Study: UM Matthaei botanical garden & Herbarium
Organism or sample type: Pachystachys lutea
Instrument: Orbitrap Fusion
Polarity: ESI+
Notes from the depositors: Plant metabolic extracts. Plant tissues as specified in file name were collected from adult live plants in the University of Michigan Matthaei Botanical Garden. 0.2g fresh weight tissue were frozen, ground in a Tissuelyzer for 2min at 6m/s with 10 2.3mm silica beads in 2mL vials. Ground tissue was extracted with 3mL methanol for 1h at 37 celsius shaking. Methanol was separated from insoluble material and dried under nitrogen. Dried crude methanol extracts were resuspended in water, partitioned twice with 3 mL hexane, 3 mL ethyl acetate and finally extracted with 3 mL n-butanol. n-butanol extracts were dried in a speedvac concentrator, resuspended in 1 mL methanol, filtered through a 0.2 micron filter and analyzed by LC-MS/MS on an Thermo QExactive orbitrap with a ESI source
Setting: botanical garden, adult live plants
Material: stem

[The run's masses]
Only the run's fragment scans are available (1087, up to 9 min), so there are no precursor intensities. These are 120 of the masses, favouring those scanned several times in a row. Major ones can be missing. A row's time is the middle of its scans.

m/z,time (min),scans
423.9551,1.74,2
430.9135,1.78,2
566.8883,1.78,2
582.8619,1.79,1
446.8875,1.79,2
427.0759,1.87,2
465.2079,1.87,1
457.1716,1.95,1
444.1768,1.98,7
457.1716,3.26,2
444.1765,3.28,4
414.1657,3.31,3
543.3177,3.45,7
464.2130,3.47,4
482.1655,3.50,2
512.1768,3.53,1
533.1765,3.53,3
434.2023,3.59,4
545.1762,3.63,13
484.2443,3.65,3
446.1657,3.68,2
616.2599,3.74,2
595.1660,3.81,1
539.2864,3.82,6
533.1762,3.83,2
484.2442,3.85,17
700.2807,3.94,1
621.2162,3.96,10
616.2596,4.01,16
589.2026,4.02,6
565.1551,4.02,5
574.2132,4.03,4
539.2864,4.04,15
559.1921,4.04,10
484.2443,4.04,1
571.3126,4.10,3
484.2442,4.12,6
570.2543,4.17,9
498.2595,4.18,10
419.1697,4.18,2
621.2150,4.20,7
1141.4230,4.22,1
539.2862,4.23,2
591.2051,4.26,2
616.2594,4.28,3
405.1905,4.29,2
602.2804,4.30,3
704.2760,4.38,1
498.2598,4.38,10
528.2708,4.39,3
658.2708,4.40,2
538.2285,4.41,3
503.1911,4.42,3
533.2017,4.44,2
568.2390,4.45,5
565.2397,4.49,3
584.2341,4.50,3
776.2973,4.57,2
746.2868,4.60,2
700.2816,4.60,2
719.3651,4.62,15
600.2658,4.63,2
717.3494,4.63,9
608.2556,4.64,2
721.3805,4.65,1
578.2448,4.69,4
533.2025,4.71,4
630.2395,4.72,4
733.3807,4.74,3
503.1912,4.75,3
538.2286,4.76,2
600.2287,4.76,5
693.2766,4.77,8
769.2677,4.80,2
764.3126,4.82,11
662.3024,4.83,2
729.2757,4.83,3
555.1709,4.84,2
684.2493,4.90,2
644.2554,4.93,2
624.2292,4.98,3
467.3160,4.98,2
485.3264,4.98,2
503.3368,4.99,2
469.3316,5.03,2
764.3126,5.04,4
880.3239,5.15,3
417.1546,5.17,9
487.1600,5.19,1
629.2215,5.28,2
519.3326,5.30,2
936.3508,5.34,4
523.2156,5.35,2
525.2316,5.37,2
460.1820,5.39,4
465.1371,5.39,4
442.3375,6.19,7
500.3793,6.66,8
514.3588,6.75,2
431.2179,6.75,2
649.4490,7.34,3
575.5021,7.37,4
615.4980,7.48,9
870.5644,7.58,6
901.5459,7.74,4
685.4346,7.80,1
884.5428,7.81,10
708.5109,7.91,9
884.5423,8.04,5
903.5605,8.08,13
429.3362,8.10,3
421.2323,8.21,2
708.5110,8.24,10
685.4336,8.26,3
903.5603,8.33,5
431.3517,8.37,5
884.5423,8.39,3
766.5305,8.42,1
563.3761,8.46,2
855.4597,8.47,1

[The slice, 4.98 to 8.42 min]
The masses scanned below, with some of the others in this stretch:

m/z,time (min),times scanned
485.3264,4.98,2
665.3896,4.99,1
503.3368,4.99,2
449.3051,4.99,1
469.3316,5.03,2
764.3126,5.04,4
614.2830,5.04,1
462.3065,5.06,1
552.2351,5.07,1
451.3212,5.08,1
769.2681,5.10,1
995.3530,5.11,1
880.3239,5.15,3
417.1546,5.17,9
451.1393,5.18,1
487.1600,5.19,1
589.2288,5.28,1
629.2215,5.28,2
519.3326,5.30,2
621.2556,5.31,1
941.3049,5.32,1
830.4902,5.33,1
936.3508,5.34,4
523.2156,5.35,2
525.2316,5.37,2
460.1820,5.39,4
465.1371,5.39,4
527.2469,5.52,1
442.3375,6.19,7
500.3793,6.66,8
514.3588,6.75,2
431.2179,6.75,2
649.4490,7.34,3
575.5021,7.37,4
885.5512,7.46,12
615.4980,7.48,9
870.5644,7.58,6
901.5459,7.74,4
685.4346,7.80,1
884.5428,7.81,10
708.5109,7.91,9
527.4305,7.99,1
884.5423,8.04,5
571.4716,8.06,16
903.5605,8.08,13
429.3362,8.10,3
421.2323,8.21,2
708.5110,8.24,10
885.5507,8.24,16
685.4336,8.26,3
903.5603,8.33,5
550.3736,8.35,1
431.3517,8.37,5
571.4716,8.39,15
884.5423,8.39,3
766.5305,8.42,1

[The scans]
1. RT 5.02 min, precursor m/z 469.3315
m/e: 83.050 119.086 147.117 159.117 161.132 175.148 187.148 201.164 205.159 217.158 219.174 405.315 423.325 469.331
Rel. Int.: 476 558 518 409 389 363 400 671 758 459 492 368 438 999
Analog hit: Asiatic Acid | CC1CCC2(C(=O)O)CCC3(C)C(=CCC4C5(C)CC(O)C(O)C(C)(CO)C5CCC43C)C2C1C | [M+H-H2O]+ | delta -2.0157 | -H2. (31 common, 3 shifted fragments) That gives C30H45O4+. The link is tentative.
Annotated peaks:
  469.331 C30H45O4+ (precursor)
  423.325 C29H43O2+ (CH2O2 lost)
  405.315 C29H41O+ (CH2O2 + H2O lost)
  219.174 C15H23O+
  217.158 C15H21O+
  205.159 C14H21O+
  201.164 C15H21+
  187.148 C14H19+
  175.148 C13H19+
  161.132 C12H17+
  159.117 C12H15+
  147.117 C11H15+
  119.086 C9H11+

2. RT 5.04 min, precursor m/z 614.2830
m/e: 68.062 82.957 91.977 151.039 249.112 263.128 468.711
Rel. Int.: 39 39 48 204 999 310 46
Tentative formulas, best first: C29H44NO13+ 0.11. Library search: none.

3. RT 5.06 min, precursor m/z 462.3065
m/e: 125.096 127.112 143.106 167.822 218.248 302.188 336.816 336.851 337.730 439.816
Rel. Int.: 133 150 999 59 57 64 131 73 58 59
Tentative composition C23H44NO8+. Confidence 0.51.
Annotated peaks:
  143.106 C8H15O2+
  127.112 C8H15O+
  125.096 C8H13O+

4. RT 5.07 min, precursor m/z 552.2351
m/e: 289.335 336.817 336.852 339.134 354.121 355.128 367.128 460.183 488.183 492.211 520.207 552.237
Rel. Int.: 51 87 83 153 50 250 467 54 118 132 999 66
C29H34N3O8+; most likely C29H33N3O8 as [M+H]+. No structure assigned. Confidence 0.90. Class: Tetrapyrroles and derivatives.
Annotated peaks:
  552.237 C29H34N3O8+ (precursor)
  520.207 C28H30N3O7+ (CH4O lost)
  492.211 C27H30N3O6+ (C2H4O2 lost)
  488.183 C27H26N3O6+
  367.128 C20H19N2O5+ (C9H15NO3 lost)
  355.128 C19H19N2O5+ (C10H15NO3 lost)
  339.134 C19H19N2O4+

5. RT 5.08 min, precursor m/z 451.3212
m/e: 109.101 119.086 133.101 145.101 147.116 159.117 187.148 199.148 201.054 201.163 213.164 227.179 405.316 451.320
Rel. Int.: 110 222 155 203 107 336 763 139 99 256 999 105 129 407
Composition C30H43O3+; not identified further. Confidence 1.00.
Annotated peaks:
  451.320 C30H43O3+ (precursor)
  405.316 C29H41O+ (CH2O2 lost)
  227.179 C17H23+
  213.164 C16H21+
  201.163 C15H21+
  201.054 C12H9O3+
  199.148 C15H19+
  187.148 C14H19+
  159.117 C12H15+
  147.116 C11H15+
  145.101 C11H13+
  133.101 C10H13+
  119.086 C9H11+
  109.101 C8H13+

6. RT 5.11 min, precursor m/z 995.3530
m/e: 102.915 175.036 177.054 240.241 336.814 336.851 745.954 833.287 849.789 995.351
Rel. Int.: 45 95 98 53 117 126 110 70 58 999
Composition C48H60NaO21+; not identified further. A better scan would help confirm this.

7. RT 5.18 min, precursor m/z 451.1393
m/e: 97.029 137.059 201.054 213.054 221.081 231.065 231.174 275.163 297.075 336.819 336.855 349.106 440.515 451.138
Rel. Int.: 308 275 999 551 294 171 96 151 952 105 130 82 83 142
Tentative formulas, best first: C25H23O8+ 0.86. Assuming C25H23O8+: fragments: 349.106 C21H17O5+, 297.075 C17H13O5+, 231.065 C13H11O4+, 221.081 C12H13O4+, 213.054 C13H9O3+, 201.054 C12H9O3+, 137.059 C8H9O2+, 97.029 C5H5O2+. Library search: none.

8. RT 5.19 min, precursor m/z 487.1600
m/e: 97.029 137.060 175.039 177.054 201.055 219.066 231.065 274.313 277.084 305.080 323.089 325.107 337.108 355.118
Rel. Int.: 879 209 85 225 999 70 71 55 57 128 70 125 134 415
Tentative composition C25H27O10+. Confidence 0.70.
Annotated peaks:
  355.118 C20H19O6+ (C5H8O4 lost)
  337.108 C20H17O5+ (C5H10O5 lost)
  325.107 C19H17O5+ (C6H10O5 lost)
  305.080 C19H13O4+ (C6H14O6 lost)
  231.065 C13H11O4+
  219.066 C12H11O4+
  201.055 C12H9O3+
  177.054 C10H9O3+
  175.039 C10H7O3+
  137.060 C8H9O2+
  97.029 C5H5O2+

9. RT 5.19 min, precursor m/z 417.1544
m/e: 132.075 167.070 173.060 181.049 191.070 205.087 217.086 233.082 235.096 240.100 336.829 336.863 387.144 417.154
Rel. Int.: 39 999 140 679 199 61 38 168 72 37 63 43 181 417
Tentatively Ciwujiatone, COc1cc(C(=O)C2COC(c3cc(OC)c(O)c(OC)c3)C2CO)cc(OC)c1O (C22H26O9, [M+H-H2O]+). Confidence 0.59. Class: Furanoid lignans.
Ranked candidates for C22H26O9 [M+H-H2O]+:
  Ciwujiatone, COc1cc(C(=O)C2COC(c3cc(OC)c(O)c(OC)c3)C2CO)cc(OC)c1O 0.59
  COc1cc(C2OCC3C2COC3(O)c2cc(OC)c(O)c(OC)c2)cc(OC)c1O (in silico) 0.03
  not listed 0.38
Annotated peaks:
  417.154 C22H25O8+ (precursor)
  387.144 C21H23O7+ (CH2O lost)
  235.096 C13H15O4+ (C9H10O4 lost)
  233.082 C13H13O4+ (C9H12O4 lost)
  205.087 C12H13O3+
  191.070 C11H11O3+
  181.049 C9H9O4+
  173.060 C11H9O2+
  167.070 C9H11O3+

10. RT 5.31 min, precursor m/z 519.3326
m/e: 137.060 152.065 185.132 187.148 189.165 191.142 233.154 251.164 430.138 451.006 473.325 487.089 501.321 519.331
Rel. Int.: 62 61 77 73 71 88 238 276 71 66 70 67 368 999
Tentative composition C30H47O7+. Confidence 0.70.
Annotated peaks:
  519.331 C30H47O7+ (precursor)
  501.321 C30H45O6+ (H2O lost)
  473.325 C29H45O5+ (CH2O2 lost)
  251.164 C15H23O3+
  233.154 C15H21O2+
  191.142 C13H19O+
  187.148 C14H19+
  185.132 C14H17+
  137.060 C8H9O2+

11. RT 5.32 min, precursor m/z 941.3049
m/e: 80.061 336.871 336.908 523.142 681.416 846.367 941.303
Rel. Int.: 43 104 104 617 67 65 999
C44H54NaO21+; most likely C44H54O21 as [M+Na]+. No structure assigned. Confidence 0.91. Class: Lignan glycosides. Another ion of the same compound would help confirm this.
Annotated peaks:
  941.303 C44H54NaO21+ (precursor)
  523.142 C22H28NaO13+

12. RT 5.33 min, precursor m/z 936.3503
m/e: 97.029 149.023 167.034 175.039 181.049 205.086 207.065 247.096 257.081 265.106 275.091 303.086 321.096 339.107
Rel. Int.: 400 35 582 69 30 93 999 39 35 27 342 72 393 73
Comes out with scan 11, and the two masses fit one molecule, C44H54O21, as [M+Na]+ there and [M+NH4]+ here. The ion is then C44H58NO21+.
Ranked candidates for C44H54O21 [M+NH4]+:
  COc1cc(C=CC(=O)OCC2(O)COC(OCC3OC(Oc4c(OC)cc(C5OCC6C(c7cc(OC)c(O)c(OC)c7)OCC56)cc4OC)C(O)C(O)C3O)C2O)cc(OC)c1O 0.21
  COc1cc(C=CC(=O)OCC2(O)COC(OC3C(Oc4c(OC)cc(C5OCC6C(c7cc(OC)c(O)c(OC)c7)OCC56)cc4OC)OC(CO)C(O)C3O)C2O)cc(OC)c1O (in silico) 0.05
  not listed 0.74
Annotated peaks:
  339.107 C16H19O8+
  321.096 C16H17O7+
  303.086 C16H15O6+
  275.091 C15H15O5+
  207.065 C11H11O4+
  205.086 C12H13O3+
  175.039 C10H7O3+
  167.034 C8H7O4+
  97.029 C5H5O2+

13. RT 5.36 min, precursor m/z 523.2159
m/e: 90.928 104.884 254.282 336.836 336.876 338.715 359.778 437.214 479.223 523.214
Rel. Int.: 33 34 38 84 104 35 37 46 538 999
Tentative composition C24H36NaO11+. Another ion of the same compound would help confirm this.

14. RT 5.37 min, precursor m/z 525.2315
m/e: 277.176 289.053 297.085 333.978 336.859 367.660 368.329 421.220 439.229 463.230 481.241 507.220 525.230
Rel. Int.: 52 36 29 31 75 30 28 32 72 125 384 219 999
C24H38NaO11+; most likely C24H38O11 as [M+Na]+. No structure assigned. Confidence 0.93.
Annotated peaks:
  525.230 C24H38NaO11+ (precursor)
  507.220 C24H36NaO10+ (H2O lost)
  481.241 C23H38NaO9+ (CO2 lost)
  463.230 C23H36NaO8+ (CH2O3 lost)
  439.229 C21H36NaO8+ (C3H2O3 lost)
  421.220 C21H34NaO7+ (C3H4O4 lost)
  289.053 C9H14NaO9+
  277.176 C15H26NaO3+

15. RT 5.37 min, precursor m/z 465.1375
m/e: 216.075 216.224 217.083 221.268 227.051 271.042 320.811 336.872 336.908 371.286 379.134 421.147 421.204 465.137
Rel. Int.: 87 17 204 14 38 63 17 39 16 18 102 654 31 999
C20H26NaO11+; most likely C20H26O11 as [M+Na]+. No structure assigned. Confidence 0.96.
Ranked candidates for C20H26O11 [M+Na]+:
  CC=Cc1cc(OC)c(OC2OC(COC(=O)CC(=O)O)C(O)C(O)C2O)c(OC)c1 (in silico) 0.18
  not listed 0.82
Annotated peaks:
  465.137 C20H26NaO11+ (precursor)
  421.147 C19H26NaO9+ (CO2 lost)
  271.042 C9H12NaO8+ (C11H14O3 lost)
  217.083 C11H14NaO3+
  216.075 C11H13NaO3+•

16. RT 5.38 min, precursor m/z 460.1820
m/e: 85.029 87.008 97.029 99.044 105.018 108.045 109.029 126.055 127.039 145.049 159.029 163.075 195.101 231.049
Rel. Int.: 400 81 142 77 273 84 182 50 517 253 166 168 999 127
Comes out with scan 15, and the two masses fit one molecule, C20H26O11, as [M+Na]+ there and [M+NH4]+ here. So this ion is probably C20H30NO11+.
Ranked candidates for C20H26O11 [M+NH4]+:
  C=CCc1cc(OC)c(OC2OC(COC(=O)CC(=O)O)C(O)C(O)C2O)c(OC)c1 (in silico) 0.11
  not listed 0.89
Annotated peaks:
  231.049 C9H11O7+
  195.101 C11H15O3+
  163.075 C10H11O2+
  159.029 C6H7O5+
  145.049 C6H9O4+
  127.039 C6H7O3+
  109.029 C6H5O2+
  105.018 C3H5O4+
  99.044 C5H7O2+
  97.029 C5H5O2+
  87.008 C3H3O3+
  85.029 C4H5O2+

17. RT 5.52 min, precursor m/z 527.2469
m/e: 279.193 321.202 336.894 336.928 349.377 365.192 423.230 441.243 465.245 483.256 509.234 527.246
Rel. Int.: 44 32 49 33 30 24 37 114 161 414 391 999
C24H40NaO11+; most likely C24H40O11 as [M+Na]+. No structure assigned. Confidence 0.72.
Annotated peaks:
  527.246 C24H40NaO11+ (precursor)
  509.234 C24H38NaO10+ (H2O lost)
  483.256 C23H40NaO9+ (CO2 lost)
  465.245 C23H38NaO8+ (CH2O3 lost)
  279.193 C15H28NaO3+

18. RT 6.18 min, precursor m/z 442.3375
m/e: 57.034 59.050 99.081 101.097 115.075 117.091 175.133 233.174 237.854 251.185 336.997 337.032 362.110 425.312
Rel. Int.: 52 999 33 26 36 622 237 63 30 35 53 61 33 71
Likely PPG (7), CC(O)COC(C)COC(C)COC(C)COC(C)COC(C)COC(C)CO (C21H44O8, [M+NH4]+). Confidence 0.86. Class: Organooxygen compounds.
Ranked candidates for C21H44O8 [M+NH4]+:
  PPG (7), CC(O)COC(C)COC(C)COC(C)COC(C)COC(C)COC(C)CO 0.86
  CC(O)COCC(C)OCC(C)OCC(C)OCC(C)OCC(C)OCC(C)O 0.03
  not listed 0.11
Annotated peaks:
  425.312 C21H45O8+ (NH3 lost)
  175.133 C9H19O3+
  117.091 C6H13O2+
  59.050 C3H7O+
  57.034 C3H5O+

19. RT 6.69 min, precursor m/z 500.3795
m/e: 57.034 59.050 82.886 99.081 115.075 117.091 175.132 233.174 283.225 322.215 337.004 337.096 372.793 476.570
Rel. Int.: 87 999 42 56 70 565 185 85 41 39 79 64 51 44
Likely PPG (8), CC(O)COC(C)COC(C)COC(C)COC(C)COC(C)COC(C)COC(C)CO (C24H50O9, [M+NH4]+). Confidence 0.71. Class: Organooxygen compounds.
Ranked candidates for C24H50O9 [M+NH4]+:
  PPG (8), CC(O)COC(C)COC(C)COC(C)COC(C)COC(C)COC(C)COC(C)CO 0.71
  CC(O)COC(C)COC(C)COC(C)COCC(C)OCC(C)OCC(C)OCC(C)O 0.06
  not listed 0.23
Annotated peaks:
  233.174 C12H25O4+
  175.132 C9H19O3+
  117.091 C6H13O2+
  115.075 C6H11O2+
  99.081 C6H11O+
  59.050 C3H7O+
  57.034 C3H5O+

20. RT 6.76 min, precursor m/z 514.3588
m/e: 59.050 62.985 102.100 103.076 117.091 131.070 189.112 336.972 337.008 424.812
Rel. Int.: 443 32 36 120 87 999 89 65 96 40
C24H52NO10+; most likely C24H48O10 as [M+NH4]+. No structure assigned. Confidence 0.97.
Ranked candidates for C24H48O10 [M+NH4]+:
  CC(O)COC(C)COC(C)COC(C)COC(C)COC(C)COC(C)COC(C)C(=O)O (in silico) 0.16
  CC(O)COC(C)COC(C)COC(C)C(=O)OC(C)COC(C)COC(C)COC(C)CO 0.08
  CC(O)COC(C)COC(C)COC(C)COC(C)COC(C)COC(C)COCCC(=O)O 0.04
  not listed 0.72
Annotated peaks:
  189.112 C9H17O4+
  131.070 C6H11O3+
  117.091 C6H13O2+
  103.076 C5H11O2+
  59.050 C3H7O+

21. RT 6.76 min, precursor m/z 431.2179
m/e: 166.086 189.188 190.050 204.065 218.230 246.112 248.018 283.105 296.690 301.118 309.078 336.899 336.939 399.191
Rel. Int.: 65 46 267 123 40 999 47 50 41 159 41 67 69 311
C23H31N2O6+; most likely C23H30N2O6 as [M+H]+. No structure assigned. Confidence 0.88.
Annotated peaks:
  399.191 C22H27N2O5+ (CH4O lost)
  301.118 C16H17N2O4+ (C7H14O2 lost)
  246.112 C14H16NO3+ (C9H15NO3 lost)
  204.065 C11H10NO3+
  190.050 C10H8NO3+
  166.086 C9H12NO2+

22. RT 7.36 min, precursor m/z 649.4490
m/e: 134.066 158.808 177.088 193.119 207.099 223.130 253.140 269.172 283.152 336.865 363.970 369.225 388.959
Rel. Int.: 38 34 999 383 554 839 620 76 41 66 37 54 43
Tentative formulas, best first: C32H66NaO11+ 0.24. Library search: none.

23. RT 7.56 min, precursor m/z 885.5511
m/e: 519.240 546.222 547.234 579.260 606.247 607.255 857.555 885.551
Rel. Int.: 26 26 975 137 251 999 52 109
[M+H]+ of C55H72N4O6; a weak lead is Pheophytin-b, C=Cc1c(C)c2cc3nc(c4c5[nH]c(cc6nc(cc1[nH]2)C(C=O)=C6CC)c(C)c5C(=O)C4C(=O)OC)C(CCC(=O)OCC=C(C)CCCC(C)CCCC(C)CCCC(C)C)C3C or something close to it. Confidence 0.67. Class: Tetrapyrroles and derivatives.
Annotated peaks:
  885.551 C55H73N4O6+ (precursor)
  857.555 C54H73N4O5+ (CO lost)
  607.255 C35H35N4O6+
  606.247 C35H34N4O6+•
  579.260 C34H35N4O5+
  547.234 C33H31N4O4+

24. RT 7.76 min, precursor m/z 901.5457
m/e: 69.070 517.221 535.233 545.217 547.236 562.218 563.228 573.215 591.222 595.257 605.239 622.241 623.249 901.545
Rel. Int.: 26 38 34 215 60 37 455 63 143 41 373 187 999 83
Tentative composition C55H73N4O7+. Confidence 0.64.
Ranked candidates for C55H72N4O7 [M+H]+:
  C=CC1=C(C)C2=NC1=CC1=NC(=C(CC)C1=CO)C=c1[nH]c3c(c1C)C(=O)C(O)(C(=O)OC)C=3C1=NC(=C2)C(C)C1CCC(=O)OCC=C(C)CCCC(C)CCCC(C)CCCC(C)C 0.50
  not listed 0.50
Annotated peaks:
  901.545 C55H73N4O7+ (precursor)
  623.249 C35H35N4O7+
  622.241 C35H34N4O7+•
  605.239 C35H33N4O6+
  595.257 C34H35N4O6+
  591.222 C34H31N4O6+
  573.215 C34H29N4O5+
  563.228 C33H31N4O5+
  547.236 C33H31N4O4+

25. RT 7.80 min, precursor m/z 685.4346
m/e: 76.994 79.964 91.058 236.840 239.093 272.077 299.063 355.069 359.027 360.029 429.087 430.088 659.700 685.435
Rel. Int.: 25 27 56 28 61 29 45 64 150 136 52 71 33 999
Composition C42H63NaO4P+; not identified further. Another ion of the same compound would help confirm this.

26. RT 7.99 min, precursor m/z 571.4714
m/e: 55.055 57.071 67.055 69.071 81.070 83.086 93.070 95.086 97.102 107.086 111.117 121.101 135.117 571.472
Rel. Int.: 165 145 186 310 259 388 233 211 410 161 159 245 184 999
Tentative composition C37H63O4+.
Annotated peaks:
  571.472 C37H63O4+ (precursor)
  135.117 C10H15+
  121.101 C9H13+
  111.117 C8H15+
  107.086 C8H11+
  97.102 C7H13+
  95.086 C7H11+
  93.070 C7H9+
  83.086 C6H11+
  81.070 C6H9+
  69.071 C5H9+
  67.055 C5H7+
  57.071 C4H9+
  55.055 C4H7+

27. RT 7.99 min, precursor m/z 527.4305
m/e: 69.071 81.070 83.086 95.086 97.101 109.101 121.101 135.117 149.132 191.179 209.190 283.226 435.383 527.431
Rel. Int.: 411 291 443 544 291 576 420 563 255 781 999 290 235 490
Tentative composition C31H59O6+. Confidence 0.81.
Annotated peaks:
  527.431 C31H59O6+ (precursor)
  435.383 C28H51O3+ (C3H8O3 lost)
  283.226 C17H31O3+
  209.190 C14H25O+
  191.179 C14H23+
  149.132 C11H17+
  135.117 C10H15+
  121.101 C9H13+
  109.101 C8H13+
  97.101 C7H13+
  95.086 C7H11+
  83.086 C6H11+
  81.070 C6H9+
  69.071 C5H9+

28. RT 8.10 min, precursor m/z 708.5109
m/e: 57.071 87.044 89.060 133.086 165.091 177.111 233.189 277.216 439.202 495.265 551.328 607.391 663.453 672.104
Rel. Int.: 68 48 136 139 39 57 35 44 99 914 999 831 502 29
Mass differences fit C2H7N to 663.453. Fragments with one fitting formula: 89.060 C4H9O2+, 57.071 C4H9+. No confident formula. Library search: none.

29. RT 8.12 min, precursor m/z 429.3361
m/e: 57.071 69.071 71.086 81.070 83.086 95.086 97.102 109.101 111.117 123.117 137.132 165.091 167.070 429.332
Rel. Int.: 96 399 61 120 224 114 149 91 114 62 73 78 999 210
Composition C28H45O3+; not identified further. Confidence 0.99. Class: Prenol lipids.
Annotated peaks:
  429.332 C28H45O3+ (precursor)
  167.070 C9H11O3+
  165.091 C10H13O2+
  137.132 C10H17+
  123.117 C9H15+
  111.117 C8H15+
  109.101 C8H13+
  97.102 C7H13+
  95.086 C7H11+
  83.086 C6H11+
  81.070 C6H9+
  71.086 C5H11+
  69.071 C5H9+
  57.071 C4H9+

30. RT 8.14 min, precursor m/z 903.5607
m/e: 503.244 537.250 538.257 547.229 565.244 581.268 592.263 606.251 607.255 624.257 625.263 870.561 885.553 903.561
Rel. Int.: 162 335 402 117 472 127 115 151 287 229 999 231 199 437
[M+H]+ of C55H74N4O7; a weak lead is C=Cc1c(C)c2cc3nc(c4c5nc(cc6[nH]c(cc1[nH]2)c(C)c6CC)C(C)=C5C(=O)OC4(O)C(=O)OC)C(CCC(=O)OCC=C(C)CCCC(C)CCCC(C)CCCC(C)C)C3C or something close to it. Confidence 0.60. Class: Tetrapyrroles and derivatives.
Annotated peaks:
  903.561 C55H75N4O7+ (precursor)
  885.553 C55H73N4O6+ (H2O lost)
  625.263 C35H37N4O7+
  624.257 C35H36N4O7+•
  607.255 C35H35N4O6+
  606.251 C37H36NO7+
  565.244 C33H33N4O5+
  547.229 C30H33N3O7+•
  537.250 C32H33N4O4+

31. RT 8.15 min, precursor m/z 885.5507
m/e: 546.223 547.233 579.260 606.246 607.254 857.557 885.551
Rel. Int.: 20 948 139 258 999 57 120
[M+H]+ of C55H72N4O6; a weak lead is Pheophytin-b, C=Cc1c(C)c2cc3nc(c4c5[nH]c(cc6nc(cc1[nH]2)C(C=O)=C6CC)c(C)c5C(=O)C4C(=O)OC)C(CCC(=O)OCC=C(C)CCCC(C)CCCC(C)CCCC(C)C)C3C or something close to it. Confidence 0.67. Class: Tetrapyrroles and derivatives.
Annotated peaks:
  885.551 C55H73N4O6+ (precursor)
  857.557 C54H73N4O5+ (CO lost)
  607.254 C35H35N4O6+
  606.246 C35H34N4O6+•
  579.260 C34H35N4O5+
  547.233 C33H31N4O4+

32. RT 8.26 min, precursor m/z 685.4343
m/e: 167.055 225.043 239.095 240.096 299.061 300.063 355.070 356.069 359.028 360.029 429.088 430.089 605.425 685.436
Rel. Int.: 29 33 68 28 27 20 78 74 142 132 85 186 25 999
Composition C42H63NaO4P+; not identified further. Another ion of the same compound would help confirm this.

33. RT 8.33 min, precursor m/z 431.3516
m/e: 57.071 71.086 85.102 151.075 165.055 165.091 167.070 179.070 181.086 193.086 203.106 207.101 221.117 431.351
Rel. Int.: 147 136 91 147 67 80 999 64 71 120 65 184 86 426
Composition C28H47O3+; not identified further. Confidence 0.99. Class: Prenol lipids.
Annotated peaks:
  431.351 C28H47O3+ (precursor)
  221.117 C13H17O3+
  207.101 C12H15O3+
  193.086 C11H13O3+
  181.086 C10H13O3+
  179.070 C10H11O3+
  167.070 C9H11O3+
  165.091 C10H13O2+
  165.055 C9H9O3+
  151.075 C9H11O2+
  85.102 C6H13+
  71.086 C5H11+
  57.071 C4H9+

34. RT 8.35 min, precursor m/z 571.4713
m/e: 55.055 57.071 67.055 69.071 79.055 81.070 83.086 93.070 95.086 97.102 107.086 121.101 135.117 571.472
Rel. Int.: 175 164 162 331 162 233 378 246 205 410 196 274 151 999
Tentative composition C37H63O4+.
Annotated peaks:
  571.472 C37H63O4+ (precursor)
  135.117 C10H15+
  121.101 C9H13+
  107.086 C8H11+
  97.102 C7H13+
  95.086 C7H11+
  93.070 C7H9+
  83.086 C6H11+
  81.070 C6H9+
  79.055 C6H7+
  69.071 C5H9+
  67.055 C5H7+
  57.071 C4H9+
  55.055 C4H7+

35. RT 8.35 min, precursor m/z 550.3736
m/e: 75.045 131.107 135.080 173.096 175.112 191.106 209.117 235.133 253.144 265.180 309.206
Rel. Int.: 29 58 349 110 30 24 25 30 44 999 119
Tentatively CCCCOCCOCC(O)COc1ccc(C(C)(C)c2ccc(OCC(O)COCCCC)cc2)cc1 (C31H48O7, [M+NH4]+). Confidence 0.65. Class: Benzene and substituted derivatives.
Ranked candidates for C31H48O7 [M+NH4]+:
  CCCCOCCOCC(O)COc1ccc(C(C)(C)c2ccc(OCC(O)COCCCC)cc2)cc1 0.65
  CC(C)COCCOCC(O)COc1ccc(C(C)(C)c2ccc(OCC(O)COCC(C)C)cc2)cc1 (in silico) 0.03
  not listed 0.32
Annotated peaks:
  309.206 C18H29O4+
  265.180 C16H25O3+
  253.144 C14H21O4+
  173.096 C12H13O+
  135.080 C9H11O+
  131.107 C7H15O2+

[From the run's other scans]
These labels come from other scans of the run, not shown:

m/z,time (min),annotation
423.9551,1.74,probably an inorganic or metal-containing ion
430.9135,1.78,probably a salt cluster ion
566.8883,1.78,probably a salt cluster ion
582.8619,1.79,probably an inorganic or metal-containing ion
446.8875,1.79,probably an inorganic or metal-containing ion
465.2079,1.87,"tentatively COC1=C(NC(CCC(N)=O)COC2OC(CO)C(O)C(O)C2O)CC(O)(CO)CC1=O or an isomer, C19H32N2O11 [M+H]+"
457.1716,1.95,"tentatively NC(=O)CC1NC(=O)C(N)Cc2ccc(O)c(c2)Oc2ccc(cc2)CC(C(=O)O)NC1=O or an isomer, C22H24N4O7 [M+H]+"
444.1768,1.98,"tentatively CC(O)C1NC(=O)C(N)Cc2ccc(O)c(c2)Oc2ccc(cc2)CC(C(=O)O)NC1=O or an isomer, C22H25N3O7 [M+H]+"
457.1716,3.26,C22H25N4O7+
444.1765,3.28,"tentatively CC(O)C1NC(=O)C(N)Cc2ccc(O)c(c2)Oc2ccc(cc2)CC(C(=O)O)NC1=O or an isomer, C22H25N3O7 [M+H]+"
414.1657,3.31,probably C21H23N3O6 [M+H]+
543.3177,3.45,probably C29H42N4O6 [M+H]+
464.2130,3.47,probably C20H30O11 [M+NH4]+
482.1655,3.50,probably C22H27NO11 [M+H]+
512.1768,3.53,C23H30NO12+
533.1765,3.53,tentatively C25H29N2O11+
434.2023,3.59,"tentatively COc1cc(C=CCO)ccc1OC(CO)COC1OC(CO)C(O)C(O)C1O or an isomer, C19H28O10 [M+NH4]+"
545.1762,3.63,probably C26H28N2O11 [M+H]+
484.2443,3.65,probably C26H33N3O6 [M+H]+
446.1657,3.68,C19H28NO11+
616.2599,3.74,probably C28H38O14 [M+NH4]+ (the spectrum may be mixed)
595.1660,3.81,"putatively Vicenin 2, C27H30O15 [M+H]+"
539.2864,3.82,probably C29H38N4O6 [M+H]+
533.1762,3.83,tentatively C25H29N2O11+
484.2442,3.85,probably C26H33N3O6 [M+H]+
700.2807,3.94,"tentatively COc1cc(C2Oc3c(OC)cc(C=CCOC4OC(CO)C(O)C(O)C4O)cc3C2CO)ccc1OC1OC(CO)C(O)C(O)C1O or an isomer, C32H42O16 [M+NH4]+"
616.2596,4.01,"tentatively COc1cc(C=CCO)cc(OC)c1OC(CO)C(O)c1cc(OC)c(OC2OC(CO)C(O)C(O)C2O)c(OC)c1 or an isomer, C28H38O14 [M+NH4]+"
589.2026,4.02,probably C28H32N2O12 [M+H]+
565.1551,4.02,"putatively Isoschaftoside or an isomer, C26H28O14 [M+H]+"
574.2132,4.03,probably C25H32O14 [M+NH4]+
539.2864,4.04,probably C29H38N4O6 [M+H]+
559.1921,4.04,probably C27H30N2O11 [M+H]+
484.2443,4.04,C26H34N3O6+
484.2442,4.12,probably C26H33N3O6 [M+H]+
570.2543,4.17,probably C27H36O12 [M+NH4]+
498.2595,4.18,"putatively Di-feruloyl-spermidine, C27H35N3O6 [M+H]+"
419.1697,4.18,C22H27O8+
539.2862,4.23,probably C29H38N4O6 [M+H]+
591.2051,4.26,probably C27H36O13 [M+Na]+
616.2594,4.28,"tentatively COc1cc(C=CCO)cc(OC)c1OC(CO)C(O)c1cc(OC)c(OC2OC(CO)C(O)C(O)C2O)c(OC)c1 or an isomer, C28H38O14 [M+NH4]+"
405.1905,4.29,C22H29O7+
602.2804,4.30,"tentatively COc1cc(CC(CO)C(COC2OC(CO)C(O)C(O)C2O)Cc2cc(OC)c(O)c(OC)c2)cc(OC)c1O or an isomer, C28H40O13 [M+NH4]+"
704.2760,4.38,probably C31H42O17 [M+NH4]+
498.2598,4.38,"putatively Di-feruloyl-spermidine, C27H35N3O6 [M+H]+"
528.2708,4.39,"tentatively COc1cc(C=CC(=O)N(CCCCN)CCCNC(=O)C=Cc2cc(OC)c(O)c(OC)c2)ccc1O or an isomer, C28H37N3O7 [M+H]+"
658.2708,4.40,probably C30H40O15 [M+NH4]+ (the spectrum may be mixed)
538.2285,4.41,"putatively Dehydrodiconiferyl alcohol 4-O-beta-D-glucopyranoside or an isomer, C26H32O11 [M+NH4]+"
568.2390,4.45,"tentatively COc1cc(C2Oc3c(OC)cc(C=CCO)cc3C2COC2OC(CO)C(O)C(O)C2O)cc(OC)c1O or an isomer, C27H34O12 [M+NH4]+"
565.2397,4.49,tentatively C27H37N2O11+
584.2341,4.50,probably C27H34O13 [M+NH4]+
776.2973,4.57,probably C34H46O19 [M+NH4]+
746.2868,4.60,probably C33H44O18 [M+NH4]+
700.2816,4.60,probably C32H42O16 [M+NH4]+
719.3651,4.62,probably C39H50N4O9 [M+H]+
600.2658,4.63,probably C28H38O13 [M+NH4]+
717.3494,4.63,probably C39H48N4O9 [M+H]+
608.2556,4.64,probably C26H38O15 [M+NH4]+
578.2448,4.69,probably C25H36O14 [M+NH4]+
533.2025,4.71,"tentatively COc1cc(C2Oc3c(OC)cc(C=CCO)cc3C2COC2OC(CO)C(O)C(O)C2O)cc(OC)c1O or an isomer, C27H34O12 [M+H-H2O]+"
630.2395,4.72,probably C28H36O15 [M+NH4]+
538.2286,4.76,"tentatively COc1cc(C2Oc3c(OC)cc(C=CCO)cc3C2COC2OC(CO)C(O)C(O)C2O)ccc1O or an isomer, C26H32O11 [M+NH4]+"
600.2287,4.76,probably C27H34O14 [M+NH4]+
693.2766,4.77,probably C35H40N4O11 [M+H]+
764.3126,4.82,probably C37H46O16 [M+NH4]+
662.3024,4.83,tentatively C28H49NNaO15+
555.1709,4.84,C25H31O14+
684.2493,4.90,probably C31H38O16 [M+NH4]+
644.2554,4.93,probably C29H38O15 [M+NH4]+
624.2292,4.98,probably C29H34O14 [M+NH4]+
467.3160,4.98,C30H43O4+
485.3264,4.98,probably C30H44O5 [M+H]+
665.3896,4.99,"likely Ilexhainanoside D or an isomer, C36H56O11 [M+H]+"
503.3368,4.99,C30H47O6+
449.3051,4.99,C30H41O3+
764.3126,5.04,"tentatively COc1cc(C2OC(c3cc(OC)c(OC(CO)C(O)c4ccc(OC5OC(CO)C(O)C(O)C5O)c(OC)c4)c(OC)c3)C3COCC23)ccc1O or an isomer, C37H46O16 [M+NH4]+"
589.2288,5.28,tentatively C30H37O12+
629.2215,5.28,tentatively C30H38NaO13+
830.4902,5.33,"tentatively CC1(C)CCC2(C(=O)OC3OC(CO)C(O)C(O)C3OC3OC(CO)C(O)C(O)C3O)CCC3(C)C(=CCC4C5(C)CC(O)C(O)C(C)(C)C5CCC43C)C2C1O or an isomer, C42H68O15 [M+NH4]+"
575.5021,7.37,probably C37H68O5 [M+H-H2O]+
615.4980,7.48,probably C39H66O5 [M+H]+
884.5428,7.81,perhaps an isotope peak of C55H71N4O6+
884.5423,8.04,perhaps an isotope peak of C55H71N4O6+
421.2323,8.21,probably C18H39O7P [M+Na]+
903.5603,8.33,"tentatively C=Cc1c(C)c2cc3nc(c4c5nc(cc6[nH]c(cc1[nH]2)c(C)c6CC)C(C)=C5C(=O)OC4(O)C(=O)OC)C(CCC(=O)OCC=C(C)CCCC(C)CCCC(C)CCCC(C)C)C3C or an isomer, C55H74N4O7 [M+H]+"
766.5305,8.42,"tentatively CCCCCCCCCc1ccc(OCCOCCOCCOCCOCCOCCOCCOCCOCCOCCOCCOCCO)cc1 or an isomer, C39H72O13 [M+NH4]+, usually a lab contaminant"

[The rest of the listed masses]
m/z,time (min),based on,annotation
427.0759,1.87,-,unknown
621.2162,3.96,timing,probably [M+Na]+ of the molecule that gives 616.2596 (C28H38O14)
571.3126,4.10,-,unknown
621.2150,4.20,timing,probably [M+Na]+ of the molecule that gives 616.2594 (C28H38O14)
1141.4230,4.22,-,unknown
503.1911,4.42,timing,probably [M+H-H2O]+ of the molecule that gives 538.2285 (C26H32O11)
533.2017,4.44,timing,probably [M+H-H2O]+ of the molecule that gives 568.2390 (C27H34O12)
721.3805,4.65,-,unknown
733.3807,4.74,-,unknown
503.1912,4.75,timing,probably [M+H-H2O]+ of the molecule that gives 538.2286 (C26H32O11)
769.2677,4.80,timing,probably [M+Na]+ of the molecule that gives 764.3126 (C37H46O16)
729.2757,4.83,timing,probably [M+H-H2O]+ of the molecule that gives 764.3126 (C37H46O16)
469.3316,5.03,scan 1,C30H45O4+
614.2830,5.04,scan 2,unknown
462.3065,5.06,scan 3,tentatively C23H44NO8+
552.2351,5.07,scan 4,probably C29H33N3O8 [M+H]+
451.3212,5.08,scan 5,C30H43O3+
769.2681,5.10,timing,probably [M+Na]+ of the molecule that gives 764.3126 (C37H46O16)
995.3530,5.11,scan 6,probably C48H60NaO21+
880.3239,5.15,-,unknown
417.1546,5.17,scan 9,"tentatively Ciwujiatone, C22H26O9 [M+H-H2O]+"
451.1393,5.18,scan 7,unknown
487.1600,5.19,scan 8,tentatively C25H27O10+
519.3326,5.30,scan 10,tentatively C30H47O7+
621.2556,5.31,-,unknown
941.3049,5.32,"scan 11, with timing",probably [M+Na]+ of the molecule that gives 936.3508 (C44H54O21)
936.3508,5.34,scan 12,probably C44H54O21 [M+NH4]+
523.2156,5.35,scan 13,tentatively C24H36NaO11+
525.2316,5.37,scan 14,probably C24H38O11 [M+Na]+
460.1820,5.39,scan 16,probably C20H26O11 [M+NH4]+
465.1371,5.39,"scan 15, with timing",probably [M+Na]+ of the molecule that gives 460.1820 (C20H26O11)
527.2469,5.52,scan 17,probably C24H40O11 [M+Na]+
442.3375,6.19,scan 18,"likely PPG (7), C21H44O8 [M+NH4]+, usually a lab contaminant"
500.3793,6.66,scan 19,"likely PPG (8), C24H50O9 [M+NH4]+, usually a lab contaminant"
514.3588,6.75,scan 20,probably C24H48O10 [M+NH4]+
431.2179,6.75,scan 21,probably C23H30N2O6 [M+H]+
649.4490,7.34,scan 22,unknown
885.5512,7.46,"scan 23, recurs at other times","tentatively Pheophytin-b or an isomer, C55H72N4O6 [M+H]+ (perhaps background, or a peak's tail)"
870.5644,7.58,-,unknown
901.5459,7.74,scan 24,tentatively C55H73N4O7+
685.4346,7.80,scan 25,probably C42H63NaO4P+
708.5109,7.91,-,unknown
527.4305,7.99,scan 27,tentatively C31H59O6+
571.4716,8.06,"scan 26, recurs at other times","tentatively C37H63O4+ (perhaps background, or a peak's tail)"
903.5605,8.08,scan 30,"tentatively C=Cc1c(C)c2cc3nc(c4c5nc(cc6[nH]c(cc1[nH]2)c(C)c6CC)C(C)=C5C(=O)OC4(O)C(=O)OC)C(CCC(=O)OCC=C(C)CCCC(C)CCCC(C)CCCC(C)C)C3C or an isomer, C55H74N4O7 [M+H]+"
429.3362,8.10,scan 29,C28H45O3+
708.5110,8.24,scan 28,unknown
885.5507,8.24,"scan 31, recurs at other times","tentatively Pheophytin-b or an isomer, C55H72N4O6 [M+H]+ (perhaps background, or a peak's tail)"
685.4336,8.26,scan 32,probably C42H63NaO4P+
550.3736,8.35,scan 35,"tentatively CCCCOCCOCC(O)COc1ccc(C(C)(C)c2ccc(OCC(O)COCCCC)cc2)cc1, C31H48O7 [M+NH4]+, usually a lab contaminant"
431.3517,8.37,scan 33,C28H47O3+
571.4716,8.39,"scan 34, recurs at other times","tentatively C37H63O4+ (perhaps background, or a peak's tail)"
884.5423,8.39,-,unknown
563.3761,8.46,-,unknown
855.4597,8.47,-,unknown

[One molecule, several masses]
- At 4.01 min, 2 masses probably come from one molecule, tentatively COc1cc(C=CCO)cc(OC)c1OC(CO)C(O)c1cc(OC)c(OC2OC(CO)C(O)C(O)C2O)c(OC)c1 or an isomer (C28H38O14): 616.2596 [M+NH4]+ and 621.2162 [M+Na]+.
- At 4.28 min, 2 masses probably come from one molecule, tentatively COc1cc(C=CCO)cc(OC)c1OC(CO)C(O)c1cc(OC)c(OC2OC(CO)C(O)C(O)C2O)c(OC)c1 or an isomer (C28H38O14): 616.2594 [M+NH4]+ and 621.2150 [M+Na]+.
- At 4.41 min, 2 masses probably come from one molecule, putatively Dehydrodiconiferyl alcohol 4-O-beta-D-glucopyranoside or an isomer (C26H32O11): 538.2285 [M+NH4]+ and 503.1911 [M+H-H2O]+.
- At 4.45 min, 2 masses probably come from one molecule, tentatively COc1cc(C2Oc3c(OC)cc(C=CCO)cc3C2COC2OC(CO)C(O)C(O)C2O)cc(OC)c1O or an isomer (C27H34O12): 568.2390 [M+NH4]+ and 533.2017 [M+H-H2O]+.
- At 4.76 min, 2 masses probably come from one molecule, tentatively COc1cc(C2Oc3c(OC)cc(C=CCO)cc3C2COC2OC(CO)C(O)C(O)C2O)ccc1O or an isomer (C26H32O11): 538.2286 [M+NH4]+ and 503.1912 [M+H-H2O]+.
- At 4.82 min, 3 masses probably come from one molecule, C37H46O16: 764.3126 [M+NH4]+, 769.2677 [M+Na]+ and 729.2757 [M+H-H2O]+.
- At 5.04 min, 2 masses probably come from one molecule, tentatively COc1cc(C2OC(c3cc(OC)c(OC(CO)C(O)c4ccc(OC5OC(CO)C(O)C(O)C5O)c(OC)c4)c(OC)c3)C3COCC23)ccc1O or an isomer (C37H46O16): 764.3126 [M+NH4]+ and 769.2681 [M+Na]+.
- At 5.34 min, 2 masses probably come from one molecule, C44H54O21: 936.3508 [M+NH4]+ and 941.3049 [M+Na]+.
- At 5.39 min, 2 masses probably come from one molecule, C20H26O11: 460.1820 [M+NH4]+ and 465.1371 [M+Na]+.